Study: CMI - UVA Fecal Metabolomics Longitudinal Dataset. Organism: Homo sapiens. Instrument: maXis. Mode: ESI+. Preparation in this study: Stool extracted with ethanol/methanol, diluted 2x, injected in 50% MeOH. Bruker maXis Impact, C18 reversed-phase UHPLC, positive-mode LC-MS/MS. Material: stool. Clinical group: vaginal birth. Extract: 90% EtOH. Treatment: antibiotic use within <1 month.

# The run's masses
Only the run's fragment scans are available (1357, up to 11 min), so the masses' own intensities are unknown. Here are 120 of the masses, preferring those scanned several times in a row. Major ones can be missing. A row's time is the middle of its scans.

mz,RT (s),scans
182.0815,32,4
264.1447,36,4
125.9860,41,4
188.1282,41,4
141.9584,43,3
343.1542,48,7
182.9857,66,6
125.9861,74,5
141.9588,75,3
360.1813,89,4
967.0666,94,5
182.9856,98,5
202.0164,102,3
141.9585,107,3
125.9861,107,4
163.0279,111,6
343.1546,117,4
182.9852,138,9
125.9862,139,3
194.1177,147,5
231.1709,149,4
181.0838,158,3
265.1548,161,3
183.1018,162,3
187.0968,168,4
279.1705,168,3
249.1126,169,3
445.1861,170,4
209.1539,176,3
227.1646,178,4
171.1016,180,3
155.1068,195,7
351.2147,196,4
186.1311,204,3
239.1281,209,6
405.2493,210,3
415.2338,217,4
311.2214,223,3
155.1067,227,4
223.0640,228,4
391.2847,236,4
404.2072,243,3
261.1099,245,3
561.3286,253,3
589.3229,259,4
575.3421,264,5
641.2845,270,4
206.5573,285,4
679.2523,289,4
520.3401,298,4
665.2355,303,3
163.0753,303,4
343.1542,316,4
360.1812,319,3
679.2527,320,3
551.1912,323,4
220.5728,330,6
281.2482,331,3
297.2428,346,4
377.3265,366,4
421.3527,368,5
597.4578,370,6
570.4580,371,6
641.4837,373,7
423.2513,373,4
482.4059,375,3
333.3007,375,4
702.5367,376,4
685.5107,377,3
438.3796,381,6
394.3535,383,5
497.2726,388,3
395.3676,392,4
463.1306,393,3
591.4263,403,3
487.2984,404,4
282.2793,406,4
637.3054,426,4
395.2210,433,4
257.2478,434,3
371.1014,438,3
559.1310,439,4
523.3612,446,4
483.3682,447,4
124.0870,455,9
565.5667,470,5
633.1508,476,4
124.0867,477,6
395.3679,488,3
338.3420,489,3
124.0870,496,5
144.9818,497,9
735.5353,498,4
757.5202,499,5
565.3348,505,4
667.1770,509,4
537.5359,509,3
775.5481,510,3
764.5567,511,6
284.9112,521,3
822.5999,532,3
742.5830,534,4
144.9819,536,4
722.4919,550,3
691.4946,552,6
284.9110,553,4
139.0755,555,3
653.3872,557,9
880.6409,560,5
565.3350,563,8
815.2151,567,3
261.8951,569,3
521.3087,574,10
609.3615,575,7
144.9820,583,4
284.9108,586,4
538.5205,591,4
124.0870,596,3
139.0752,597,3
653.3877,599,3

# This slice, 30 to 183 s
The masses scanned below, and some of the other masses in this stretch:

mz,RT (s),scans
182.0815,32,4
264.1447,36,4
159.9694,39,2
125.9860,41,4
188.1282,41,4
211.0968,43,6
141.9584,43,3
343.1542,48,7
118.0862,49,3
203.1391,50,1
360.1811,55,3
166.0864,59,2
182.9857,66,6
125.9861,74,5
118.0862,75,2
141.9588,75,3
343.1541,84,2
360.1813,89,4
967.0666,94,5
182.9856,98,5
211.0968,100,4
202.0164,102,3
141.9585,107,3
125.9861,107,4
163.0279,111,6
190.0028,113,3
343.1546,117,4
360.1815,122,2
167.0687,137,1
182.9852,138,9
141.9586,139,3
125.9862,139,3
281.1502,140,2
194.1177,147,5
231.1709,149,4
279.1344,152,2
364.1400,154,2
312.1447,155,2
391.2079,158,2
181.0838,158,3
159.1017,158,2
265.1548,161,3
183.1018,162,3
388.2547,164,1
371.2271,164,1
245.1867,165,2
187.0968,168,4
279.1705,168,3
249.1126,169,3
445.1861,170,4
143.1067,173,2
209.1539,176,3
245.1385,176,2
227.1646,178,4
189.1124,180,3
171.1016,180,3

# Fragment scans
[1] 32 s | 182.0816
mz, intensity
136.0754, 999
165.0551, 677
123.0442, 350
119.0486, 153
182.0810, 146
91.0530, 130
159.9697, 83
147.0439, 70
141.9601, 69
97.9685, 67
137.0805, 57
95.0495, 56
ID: The ion is C9H12NO3+. Confidence 1.00. Likely class: Carboxylic acids and derivatives.
Fragment ions: m/z 95.0495 C6H7O+ (C3H5NO2 lost) | m/z 119.0486 C8H7O+ (CH5NO2 lost) | m/z 123.0442 C7H7O2+ (C2H5NO lost) | m/z 136.0754 C8H10NO+ (CH2O2 lost) | m/z 147.0439 C9H7O2+ (H2O + NH3 lost) | m/z 165.0551 C9H9O3+ (NH3 lost) | m/z 182.0810 C9H12NO3+ precursor

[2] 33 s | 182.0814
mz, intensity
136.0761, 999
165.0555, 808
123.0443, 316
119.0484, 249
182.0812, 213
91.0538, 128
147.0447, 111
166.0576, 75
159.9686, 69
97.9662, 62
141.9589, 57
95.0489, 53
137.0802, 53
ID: [M+H]+ of Tyrosine (C9H11NO3); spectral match. NC(Cc1ccc(O)cc1)C(=O)O. Class: Carboxylic acids and derivatives.
Fragment ions: m/z 91.0538 C7H7+ (C2H5NO3 lost) | m/z 95.0489 C6H7O+ (C3H5NO2 lost) | m/z 119.0484 C8H7O+ (CH5NO2 lost) | m/z 123.0443 C7H7O2+ (C2H5NO lost) | m/z 136.0761 C8H10NO+ (CH2O2 lost) | m/z 147.0447 C9H7O2+ (H2O + NH3 lost) | m/z 165.0555 C9H9O3+ (NH3 lost) | m/z 182.0812 C9H12NO3+ precursor

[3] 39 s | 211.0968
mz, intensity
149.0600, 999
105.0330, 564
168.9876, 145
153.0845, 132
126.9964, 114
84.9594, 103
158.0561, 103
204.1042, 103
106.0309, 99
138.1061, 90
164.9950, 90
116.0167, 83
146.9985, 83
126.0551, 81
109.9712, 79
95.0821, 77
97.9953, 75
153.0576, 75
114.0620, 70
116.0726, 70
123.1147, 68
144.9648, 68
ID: The ion is C11H15O4+. Confidence 0.98.
Candidates for C11H14O4 [M+H]+, with the chance of each: 2-(2-Hydroxyethoxy)ethyl benzoate, O=C(OCCOCCO)c1ccccc1, p=0.15 | not listed, p=0.85
Fragment ions: m/z 105.0330 C7H5O+ | m/z 149.0600 C9H9O2+ (C2H6O2 lost)

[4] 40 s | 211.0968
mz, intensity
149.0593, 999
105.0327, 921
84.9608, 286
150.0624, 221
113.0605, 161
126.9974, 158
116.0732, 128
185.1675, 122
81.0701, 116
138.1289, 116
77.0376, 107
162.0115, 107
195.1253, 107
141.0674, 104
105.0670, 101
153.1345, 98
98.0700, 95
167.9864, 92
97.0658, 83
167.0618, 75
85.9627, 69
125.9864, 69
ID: Ion C11H15O4+, likely [M+H]+ of C11H14O4; structure open. Confidence 0.91. Likely class: Benzene and substituted derivatives.
Candidates for C11H14O4 [M+H]+, with the chance of each: 2-(2-Hydroxyethoxy)ethyl benzoate, O=C(OCCOCCO)c1ccccc1, p=0.43 | 2-(methoxymethoxy)ethyl benzoate, COCOCCOC(=O)c1ccccc1, p=0.30 | not listed, p=0.27
Fragment ions: m/z 77.0376 C6H5+ | m/z 81.0701 C6H9+ | m/z 105.0327 C7H5O+ | m/z 113.0605 C6H9O2+ (C5H6O2 lost) | m/z 149.0593 C9H9O2+ (C2H6O2 lost)

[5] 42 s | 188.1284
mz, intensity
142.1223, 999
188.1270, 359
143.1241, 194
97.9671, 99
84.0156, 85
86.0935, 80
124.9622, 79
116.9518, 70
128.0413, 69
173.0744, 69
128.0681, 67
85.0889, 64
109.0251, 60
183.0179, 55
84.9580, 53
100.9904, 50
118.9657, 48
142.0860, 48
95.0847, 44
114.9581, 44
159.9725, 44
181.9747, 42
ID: Ion C9H18NO3+, likely [M+H]+ of C9H17NO3; structure open. Confidence 0.98. Likely class: Carboxylic acids and derivatives.
Fragment ions: m/z 95.0847 C7H11+ (C2H7NO3 lost) | m/z 142.0860 C7H12NO2+ (C2H6O lost) | m/z 142.1223 C8H16NO+ (CH2O2 lost) | m/z 188.1270 C9H18NO3+ precursor

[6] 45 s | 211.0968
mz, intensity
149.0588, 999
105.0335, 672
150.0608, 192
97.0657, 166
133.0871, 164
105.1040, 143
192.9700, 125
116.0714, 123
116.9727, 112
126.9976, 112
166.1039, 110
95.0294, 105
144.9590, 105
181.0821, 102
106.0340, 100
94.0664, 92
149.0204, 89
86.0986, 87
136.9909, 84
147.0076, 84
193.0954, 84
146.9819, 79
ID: The ion is C11H15O4+. Confidence 0.97.
Candidates for C11H14O4 [M+H]+, with the chance of each: 2-(2-Hydroxyethoxy)ethyl benzoate, O=C(OCCOCCO)c1ccccc1, p=0.15 | not listed, p=0.85
Fragment ions: m/z 97.0657 C6H9O+ | m/z 105.0335 C7H5O+ | m/z 149.0588 C9H9O2+ (C2H6O2 lost)

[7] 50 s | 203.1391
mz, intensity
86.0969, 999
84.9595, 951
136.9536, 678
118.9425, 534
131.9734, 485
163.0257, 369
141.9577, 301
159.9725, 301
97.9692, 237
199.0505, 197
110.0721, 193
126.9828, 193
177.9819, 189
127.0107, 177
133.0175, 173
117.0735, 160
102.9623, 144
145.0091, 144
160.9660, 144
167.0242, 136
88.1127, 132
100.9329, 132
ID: The ion is C9H19N2O3+. A better scan would help confirm this. Much of the strong signal is not assigned to this ion.

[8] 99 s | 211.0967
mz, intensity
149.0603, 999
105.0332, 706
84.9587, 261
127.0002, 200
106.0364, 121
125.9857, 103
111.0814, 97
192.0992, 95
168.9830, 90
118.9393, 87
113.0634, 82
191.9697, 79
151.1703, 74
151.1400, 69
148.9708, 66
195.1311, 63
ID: Ion C11H15O4+, likely [M+H]+ of C11H14O4; structure open. Confidence 0.96. Likely class: Benzene and substituted derivatives.
Candidates for C11H14O4 [M+H]+, with the chance of each: 2-(2-Hydroxyethoxy)ethyl benzoate, O=C(OCCOCCO)c1ccccc1, p=0.44 | 2-(methoxymethoxy)ethyl benzoate, COCOCCOC(=O)c1ccccc1, p=0.05 | not listed, p=0.51
Fragment ions: m/z 105.0332 C7H5O+ | m/z 149.0603 C9H9O2+ (C2H6O2 lost)

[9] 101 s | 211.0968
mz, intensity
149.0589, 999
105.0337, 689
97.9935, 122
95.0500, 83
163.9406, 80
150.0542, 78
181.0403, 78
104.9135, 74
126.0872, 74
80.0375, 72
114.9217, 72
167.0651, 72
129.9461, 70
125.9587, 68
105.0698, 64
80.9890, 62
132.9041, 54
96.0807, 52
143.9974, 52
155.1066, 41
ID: Ion C11H15O4+, likely [M+H]+ of C11H14O4; structure open. Confidence 0.98. Likely class: Benzene and substituted derivatives.
Candidates for C11H14O4 [M+H]+, with the chance of each: 2-(2-Hydroxyethoxy)ethyl benzoate, O=C(OCCOCCO)c1ccccc1, p=0.44 | 2-(methoxymethoxy)ethyl benzoate, COCOCCOC(=O)c1ccccc1, p=0.27 | 2-(1-hydroxyethoxy)ethyl benzoate, CC(O)OCCOC(=O)c1ccccc1, p=0.04 | not listed, p=0.25
Fragment ions: m/z 95.0500 C6H7O+ | m/z 105.0337 C7H5O+ | m/z 105.0698 C8H9+ | m/z 149.0589 C9H9O2+ (C2H6O2 lost) | m/z 155.1066 C9H15O2+ (C2O2 lost)

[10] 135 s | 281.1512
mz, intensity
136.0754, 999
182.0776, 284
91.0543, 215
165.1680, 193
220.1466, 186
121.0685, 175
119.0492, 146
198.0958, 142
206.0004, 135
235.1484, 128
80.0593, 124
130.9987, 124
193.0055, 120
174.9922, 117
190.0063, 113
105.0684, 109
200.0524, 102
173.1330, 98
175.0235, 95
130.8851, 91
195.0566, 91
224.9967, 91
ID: Tentative composition C14H21N2O4+. A better scan would help confirm this.

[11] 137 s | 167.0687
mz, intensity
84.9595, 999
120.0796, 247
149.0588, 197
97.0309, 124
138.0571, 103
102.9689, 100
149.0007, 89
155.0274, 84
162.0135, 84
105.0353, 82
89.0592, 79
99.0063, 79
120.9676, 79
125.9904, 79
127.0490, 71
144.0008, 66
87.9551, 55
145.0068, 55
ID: Losses from the precursor: H2O to 149.0588. Small ions: 89.0592 C4H9O2+. Formula: undetermined. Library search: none.

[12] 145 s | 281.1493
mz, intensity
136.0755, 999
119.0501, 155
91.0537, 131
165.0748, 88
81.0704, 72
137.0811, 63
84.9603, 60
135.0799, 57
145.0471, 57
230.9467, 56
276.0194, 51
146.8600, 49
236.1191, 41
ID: Ion C14H21N2O4+, likely [M+H]+ of C14H20N2O4; structure open. Confidence 0.94. Likely class: Carboxylic acids and derivatives.
Fragment ions: m/z 81.0704 C6H9+ | m/z 91.0537 C7H7+ | m/z 119.0501 C8H7O+ | m/z 135.0799 C9H11O+ | m/z 136.0755 C8H10NO+

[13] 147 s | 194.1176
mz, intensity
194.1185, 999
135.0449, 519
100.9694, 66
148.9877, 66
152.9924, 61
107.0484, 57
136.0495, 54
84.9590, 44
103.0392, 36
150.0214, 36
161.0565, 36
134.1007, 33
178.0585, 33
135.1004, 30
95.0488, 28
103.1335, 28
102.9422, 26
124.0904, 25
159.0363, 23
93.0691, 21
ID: The ion is C11H16NO2+. Confidence 0.95.
Fragment ions: m/z 93.0691 C7H9+ | m/z 95.0488 C6H7O+ (C5H9NO lost) | m/z 107.0484 C7H7O+ (C4H9NO lost) | m/z 135.0449 C8H7O2+ (C3H9N lost) | m/z 194.1185 C11H16NO2+ precursor

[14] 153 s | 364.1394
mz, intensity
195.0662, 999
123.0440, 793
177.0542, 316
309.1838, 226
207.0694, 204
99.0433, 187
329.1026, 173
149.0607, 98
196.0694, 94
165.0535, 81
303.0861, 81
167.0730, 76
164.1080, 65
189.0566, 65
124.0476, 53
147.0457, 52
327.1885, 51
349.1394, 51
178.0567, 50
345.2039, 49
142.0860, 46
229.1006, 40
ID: Losses from the precursor: H2O + NH3 to 329.1026. Small ions: 123.0440 C7H7O2+. Formula: undetermined. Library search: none.

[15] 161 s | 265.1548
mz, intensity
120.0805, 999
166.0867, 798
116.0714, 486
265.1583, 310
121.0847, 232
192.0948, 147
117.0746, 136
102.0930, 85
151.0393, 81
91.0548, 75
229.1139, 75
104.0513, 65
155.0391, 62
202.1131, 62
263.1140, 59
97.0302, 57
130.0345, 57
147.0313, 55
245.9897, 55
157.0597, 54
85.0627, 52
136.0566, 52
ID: Ion C14H21N2O3+, likely [M+H]+ of C14H20N2O3; structure open. Confidence 0.95. Likely class: Carboxylic acids and derivatives.
Candidates for C14H20N2O3 [M+H]+, with the chance of each: 2-(5-aminopentanoylamino)-3-phenylpropanoic acid, NCCCCC(=O)NC(Cc1ccccc1)C(=O)O, p=0.21 | 2-(4-aminopentanoylamino)-3-phenylpropanoic acid, CC(N)CCC(=O)NC(Cc1ccccc1)C(=O)O, p=0.03 | Phenamide, CC(C)(N)CC(=O)NC(Cc1ccccc1)C(=O)O, p=0.03 | not listed, p=0.73
Fragment ions: m/z 91.0548 C7H7+ | m/z 116.0714 C5H10NO2+ | m/z 120.0805 C8H10N+ | m/z 151.0393 C8H7O3+ | m/z 166.0867 C9H12NO2+ (C5H9NO lost)

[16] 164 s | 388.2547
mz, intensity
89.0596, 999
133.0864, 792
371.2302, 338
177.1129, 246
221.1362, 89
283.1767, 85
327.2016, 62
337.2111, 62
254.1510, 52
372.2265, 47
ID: Likely Octaethylene glycol, OCCOCCOCCOCCOCCOCCOCCOCCO (C16H34O9, [M+NH4]+). Confidence 0.87. Likely class: Organooxygen compounds.
Candidates for C16H34O9 [M+NH4]+, with the chance of each: Octaethylene glycol, OCCOCCOCCOCCOCCOCCOCCOCCO, p=0.87 | not listed, p=0.13
Fragment ions: m/z 89.0596 C4H9O2+ (piece *CCOCCO) | m/z 133.0864 C6H13O3+ (piece *CCOCCOCCO) | m/z 177.1129 C8H17O4+ (piece *CCOCCOCCOCCO) | m/z 327.2016 C14H31O8+ (piece *OCCOCCOCCOCCOCCOCCOCCO)

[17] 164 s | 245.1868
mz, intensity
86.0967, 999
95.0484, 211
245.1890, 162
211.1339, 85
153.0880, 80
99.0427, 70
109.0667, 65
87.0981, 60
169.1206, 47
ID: Ion C12H25N2O3+, likely [M+H]+ of C12H24N2O3; structure open. Confidence 0.90. Likely class: Carboxylic acids and derivatives.
Candidates for C12H24N2O3 [M+H]+, with the chance of each: Leucylleucine, CC(C)CC(N)C(=O)NC(CC(C)C)C(=O)O, p=0.08 | H-Leu-Ile-OH, CCC(C)C(NC(=O)C(N)CC(C)C)C(=O)O, p=0.04 | not listed, p=0.88
Fragment ions: m/z 86.0967 C5H12N+ | m/z 95.0484 C6H7O+

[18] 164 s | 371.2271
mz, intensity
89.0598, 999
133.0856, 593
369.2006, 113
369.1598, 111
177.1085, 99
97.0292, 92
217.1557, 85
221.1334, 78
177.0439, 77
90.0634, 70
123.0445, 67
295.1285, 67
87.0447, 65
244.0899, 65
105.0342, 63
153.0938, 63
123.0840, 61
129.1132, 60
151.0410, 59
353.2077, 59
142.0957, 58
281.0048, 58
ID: Comes out with scan 16, and together they fit one molecule, C16H34O9, as [M+NH4]+ there and [M+H]+ here. Without that clue: Small ions: 133.0856 C6H13O3+, 129.1132 C5H13N4+, 123.0445 C7H7O2+, 89.0598 C4H9O2+. Formula candidates: C16H35O9+, score 0.10. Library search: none.

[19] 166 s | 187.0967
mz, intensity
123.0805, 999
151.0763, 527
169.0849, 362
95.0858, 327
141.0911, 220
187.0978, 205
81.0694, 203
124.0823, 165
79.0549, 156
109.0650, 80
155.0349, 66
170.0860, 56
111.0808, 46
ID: Ion C9H15O4+, likely [M+H]+ of C9H14O4; structure open. Confidence 0.95.
Candidates for C9H14O4 [M+H]+, with the chance of each: 3-(7-oxooxepan-2-yl)propanoic acid, O=C(O)CCC1CCCCC(=O)O1, p=0.06 | not listed, p=0.94
Fragment ions: m/z 79.0549 C6H7+ | m/z 81.0694 C6H9+ | m/z 95.0858 C7H11+ (C2H4O4 lost) | m/z 109.0650 C7H9O+ (C2H6O3 lost) | m/z 111.0808 C7H11O+ (C2H4O3 lost) | m/z 123.0805 C8H11O+ (CH2O2 + H2O lost) | m/z 141.0911 C8H13O2+ (CH2O2 lost) | m/z 151.0763 C9H11O2+ (2 H2O lost) | m/z 169.0849 C9H13O3+ (H2O lost) | m/z 187.0978 C9H15O4+ precursor

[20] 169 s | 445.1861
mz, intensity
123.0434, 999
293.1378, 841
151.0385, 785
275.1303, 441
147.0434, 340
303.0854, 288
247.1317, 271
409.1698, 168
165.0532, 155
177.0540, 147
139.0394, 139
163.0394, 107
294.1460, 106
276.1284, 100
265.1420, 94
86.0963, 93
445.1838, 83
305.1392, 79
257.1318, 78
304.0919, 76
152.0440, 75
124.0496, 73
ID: The ion is C24H29O8+. Confidence 0.97.
Fragment ions: m/z 123.0434 C7H7O2+ | m/z 139.0394 C7H7O3+ | m/z 147.0434 C9H7O2+ | m/z 151.0385 C8H7O3+ | m/z 163.0394 C9H7O3+ | m/z 177.0540 C10H9O3+ | m/z 293.1378 C16H21O5+ | m/z 294.1460 C16H22O5+• | m/z 303.0854 C16H15O6+ | m/z 305.1392 C17H21O5+ | m/z 445.1838 C24H29O8+ precursor

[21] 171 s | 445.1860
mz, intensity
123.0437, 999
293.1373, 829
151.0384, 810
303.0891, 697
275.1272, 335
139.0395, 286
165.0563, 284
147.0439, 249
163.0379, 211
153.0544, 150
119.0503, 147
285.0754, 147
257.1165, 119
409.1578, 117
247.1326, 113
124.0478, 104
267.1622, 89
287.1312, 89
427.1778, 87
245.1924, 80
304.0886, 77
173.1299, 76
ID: The ion is C24H29O8+. Confidence 0.97.
Fragment ions: m/z 123.0437 C7H7O2+ | m/z 139.0395 C7H7O3+ | m/z 147.0439 C9H7O2+ | m/z 151.0384 C8H7O3+ | m/z 153.0544 C8H9O3+ | m/z 247.1326 C15H19O3+ | m/z 257.1165 C16H17O3+ | m/z 275.1272 C16H19O4+ | m/z 285.0754 C16H13O5+ | m/z 293.1373 C16H21O5+

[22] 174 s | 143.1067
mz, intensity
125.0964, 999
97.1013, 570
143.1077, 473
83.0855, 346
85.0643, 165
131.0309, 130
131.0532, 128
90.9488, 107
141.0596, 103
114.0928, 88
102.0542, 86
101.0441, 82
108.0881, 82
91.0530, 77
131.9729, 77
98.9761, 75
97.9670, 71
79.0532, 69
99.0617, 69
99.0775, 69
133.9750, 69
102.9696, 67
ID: The ion is C8H15O2+. Confidence 1.00.
Candidates for C8H14O2 [M+H]+, with the chance of each: CCCC1CCCC(=O)O1, p=0.25 | Cyclohexylacetic acid, O=C(O)CC1CCCCC1, p=0.12 | gamma-Octanolactone, CCCCC1CCC(=O)O1, p=0.09 | not listed, p=0.54
Fragment ions: m/z 83.0855 C6H11+ (C2H4O2 lost) | m/z 85.0643 C5H9O+ (C3H6O lost) | m/z 97.1013 C7H13+ (CH2O2 lost) | m/z 125.0964 C8H13O+ (H2O lost) | m/z 143.1077 C8H15O2+ precursor

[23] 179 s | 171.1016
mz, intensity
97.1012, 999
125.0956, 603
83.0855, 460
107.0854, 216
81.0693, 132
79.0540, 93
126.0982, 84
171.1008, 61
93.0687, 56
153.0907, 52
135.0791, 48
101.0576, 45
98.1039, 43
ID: The ion is C9H15O3+. Confidence 1.00.
Fragment ions: m/z 79.0540 C6H7+ (C3H8O3 lost) | m/z 81.0693 C6H9+ (C3H6O3 lost) | m/z 83.0855 C6H11+ (C3H4O3 lost) | m/z 97.1012 C7H13+ (C2H2O3 lost) | m/z 107.0854 C8H11+ (CH2O2 + H2O lost) | m/z 125.0956 C8H13O+ (CH2O2 lost) | m/z 153.0907 C9H13O2+ (H2O lost) | m/z 171.1008 C9H15O3+ precursor

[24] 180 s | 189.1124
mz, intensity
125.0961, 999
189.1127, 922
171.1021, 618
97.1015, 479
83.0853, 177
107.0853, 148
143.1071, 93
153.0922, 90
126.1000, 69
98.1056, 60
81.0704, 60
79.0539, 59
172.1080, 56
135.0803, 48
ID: [M+H]+ of Azelaic acid (C9H16O4); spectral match. O=C(O)CCCCCCCC(=O)O. Compound class: Fatty Acyls.
Fragment ions: m/z 83.0853 C6H11+ | m/z 97.1015 C7H13+ (C2H4O4 lost) | m/z 107.0853 C8H11+ | m/z 125.0961 C8H13O+ (CH2O2 + H2O lost) | m/z 135.0803 C9H11O+ (3 H2O lost) | m/z 143.1071 C8H15O2+ (CH2O2 lost) | m/z 171.1021 C9H15O3+ (H2O lost) | m/z 189.1127 C9H17O4+ precursor

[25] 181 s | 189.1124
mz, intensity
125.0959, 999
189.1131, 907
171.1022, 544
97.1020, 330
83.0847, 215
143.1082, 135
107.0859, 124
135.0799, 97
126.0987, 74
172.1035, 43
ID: [M+H]+, C9H16O4, O=C(O)CCCCCCCC(=O)O, Azelaic acid [level 2] Lipid shorthand: FA 9:1;O2. Belongs to Lipids and lipid-like molecules > Fatty Acyls.
Fragment ions: m/z 83.0847 C6H11+ | m/z 97.1020 C7H13+ (C2H4O4 lost) | m/z 107.0859 C8H11+ | m/z 125.0959 C8H13O+ (CH2O2 + H2O lost) | m/z 135.0799 C9H11O+ (3 H2O lost) | m/z 171.1022 C9H15O3+ (H2O lost) | m/z 189.1131 C9H17O4+ precursor

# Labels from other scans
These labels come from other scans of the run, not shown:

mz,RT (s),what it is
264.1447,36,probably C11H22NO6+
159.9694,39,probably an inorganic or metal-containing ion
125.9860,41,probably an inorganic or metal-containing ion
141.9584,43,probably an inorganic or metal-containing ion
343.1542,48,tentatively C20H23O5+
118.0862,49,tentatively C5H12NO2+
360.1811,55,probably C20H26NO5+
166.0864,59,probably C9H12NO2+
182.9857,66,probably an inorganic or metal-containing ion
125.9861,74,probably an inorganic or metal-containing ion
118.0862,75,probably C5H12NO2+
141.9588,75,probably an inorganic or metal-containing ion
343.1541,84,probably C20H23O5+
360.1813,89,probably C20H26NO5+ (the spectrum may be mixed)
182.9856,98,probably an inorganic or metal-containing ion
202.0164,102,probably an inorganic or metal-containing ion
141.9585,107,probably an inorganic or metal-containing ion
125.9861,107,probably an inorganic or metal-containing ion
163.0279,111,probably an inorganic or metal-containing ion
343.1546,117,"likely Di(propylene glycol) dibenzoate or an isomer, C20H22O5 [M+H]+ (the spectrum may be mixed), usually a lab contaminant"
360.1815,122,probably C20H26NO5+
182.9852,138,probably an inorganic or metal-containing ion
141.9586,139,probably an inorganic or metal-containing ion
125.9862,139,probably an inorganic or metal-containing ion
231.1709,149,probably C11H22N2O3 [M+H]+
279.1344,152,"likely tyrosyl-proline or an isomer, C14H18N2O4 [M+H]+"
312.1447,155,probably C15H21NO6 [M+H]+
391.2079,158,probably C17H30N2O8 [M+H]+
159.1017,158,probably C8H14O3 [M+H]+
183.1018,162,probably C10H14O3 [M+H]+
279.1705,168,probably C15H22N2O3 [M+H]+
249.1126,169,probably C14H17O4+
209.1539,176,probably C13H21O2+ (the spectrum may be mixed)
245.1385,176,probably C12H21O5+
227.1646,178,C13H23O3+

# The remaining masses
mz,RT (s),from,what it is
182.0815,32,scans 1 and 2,"putatively Tyrosine, C9H11NO3 [M+H]+"
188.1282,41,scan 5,probably C9H17NO3 [M+H]+
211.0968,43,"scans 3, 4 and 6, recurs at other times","probably C11H14O4 [M+H]+ (perhaps background, or a peak's tail)"
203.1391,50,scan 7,probably C9H19N2O3+ (the spectrum may be mixed)
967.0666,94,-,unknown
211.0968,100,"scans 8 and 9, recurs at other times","probably C11H14O4 [M+H]+ (perhaps background, or a peak's tail)"
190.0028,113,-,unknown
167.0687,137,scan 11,unknown
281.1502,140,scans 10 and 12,probably C14H20N2O4 [M+H]+
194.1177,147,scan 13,C11H16NO2+
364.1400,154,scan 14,unknown
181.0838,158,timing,probably [M+Na]+ of the molecule that gives 159.1017 (C8H14O3)
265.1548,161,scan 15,probably C14H20N2O3 [M+H]+
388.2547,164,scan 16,"likely Octaethylene glycol, C16H34O9 [M+NH4]+, usually a lab contaminant"
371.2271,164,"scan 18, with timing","probably [M+H]+ of the molecule that gives 388.2547 (likely Octaethylene glycol), usually a lab contaminant"
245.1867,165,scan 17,probably C12H24N2O3 [M+H]+
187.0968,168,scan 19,probably C9H14O4 [M+H]+
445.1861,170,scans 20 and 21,C24H29O8+
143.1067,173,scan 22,C8H15O2+
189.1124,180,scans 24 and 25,"putatively Azelaic acid, C9H16O4 [M+H]+"
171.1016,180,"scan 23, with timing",probably [M+H-H2O]+ of the molecule that gives 189.1124 (putatively Azelaic acid)

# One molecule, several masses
- At 158 s, 2 masses probably come from one molecule, C8H14O3: 159.1017 [M+H]+ and 181.0838 [M+Na]+.
- At 164 s, 2 masses probably come from one molecule, likely Octaethylene glycol (C16H34O9), usually a lab contaminant: 388.2547 [M+NH4]+ and 371.2271 [M+H]+.
- At 180 s, 2 masses probably come from one molecule, putatively Azelaic acid (C9H16O4): 189.1124 [M+H]+ and 171.1016 [M+H-H2O]+.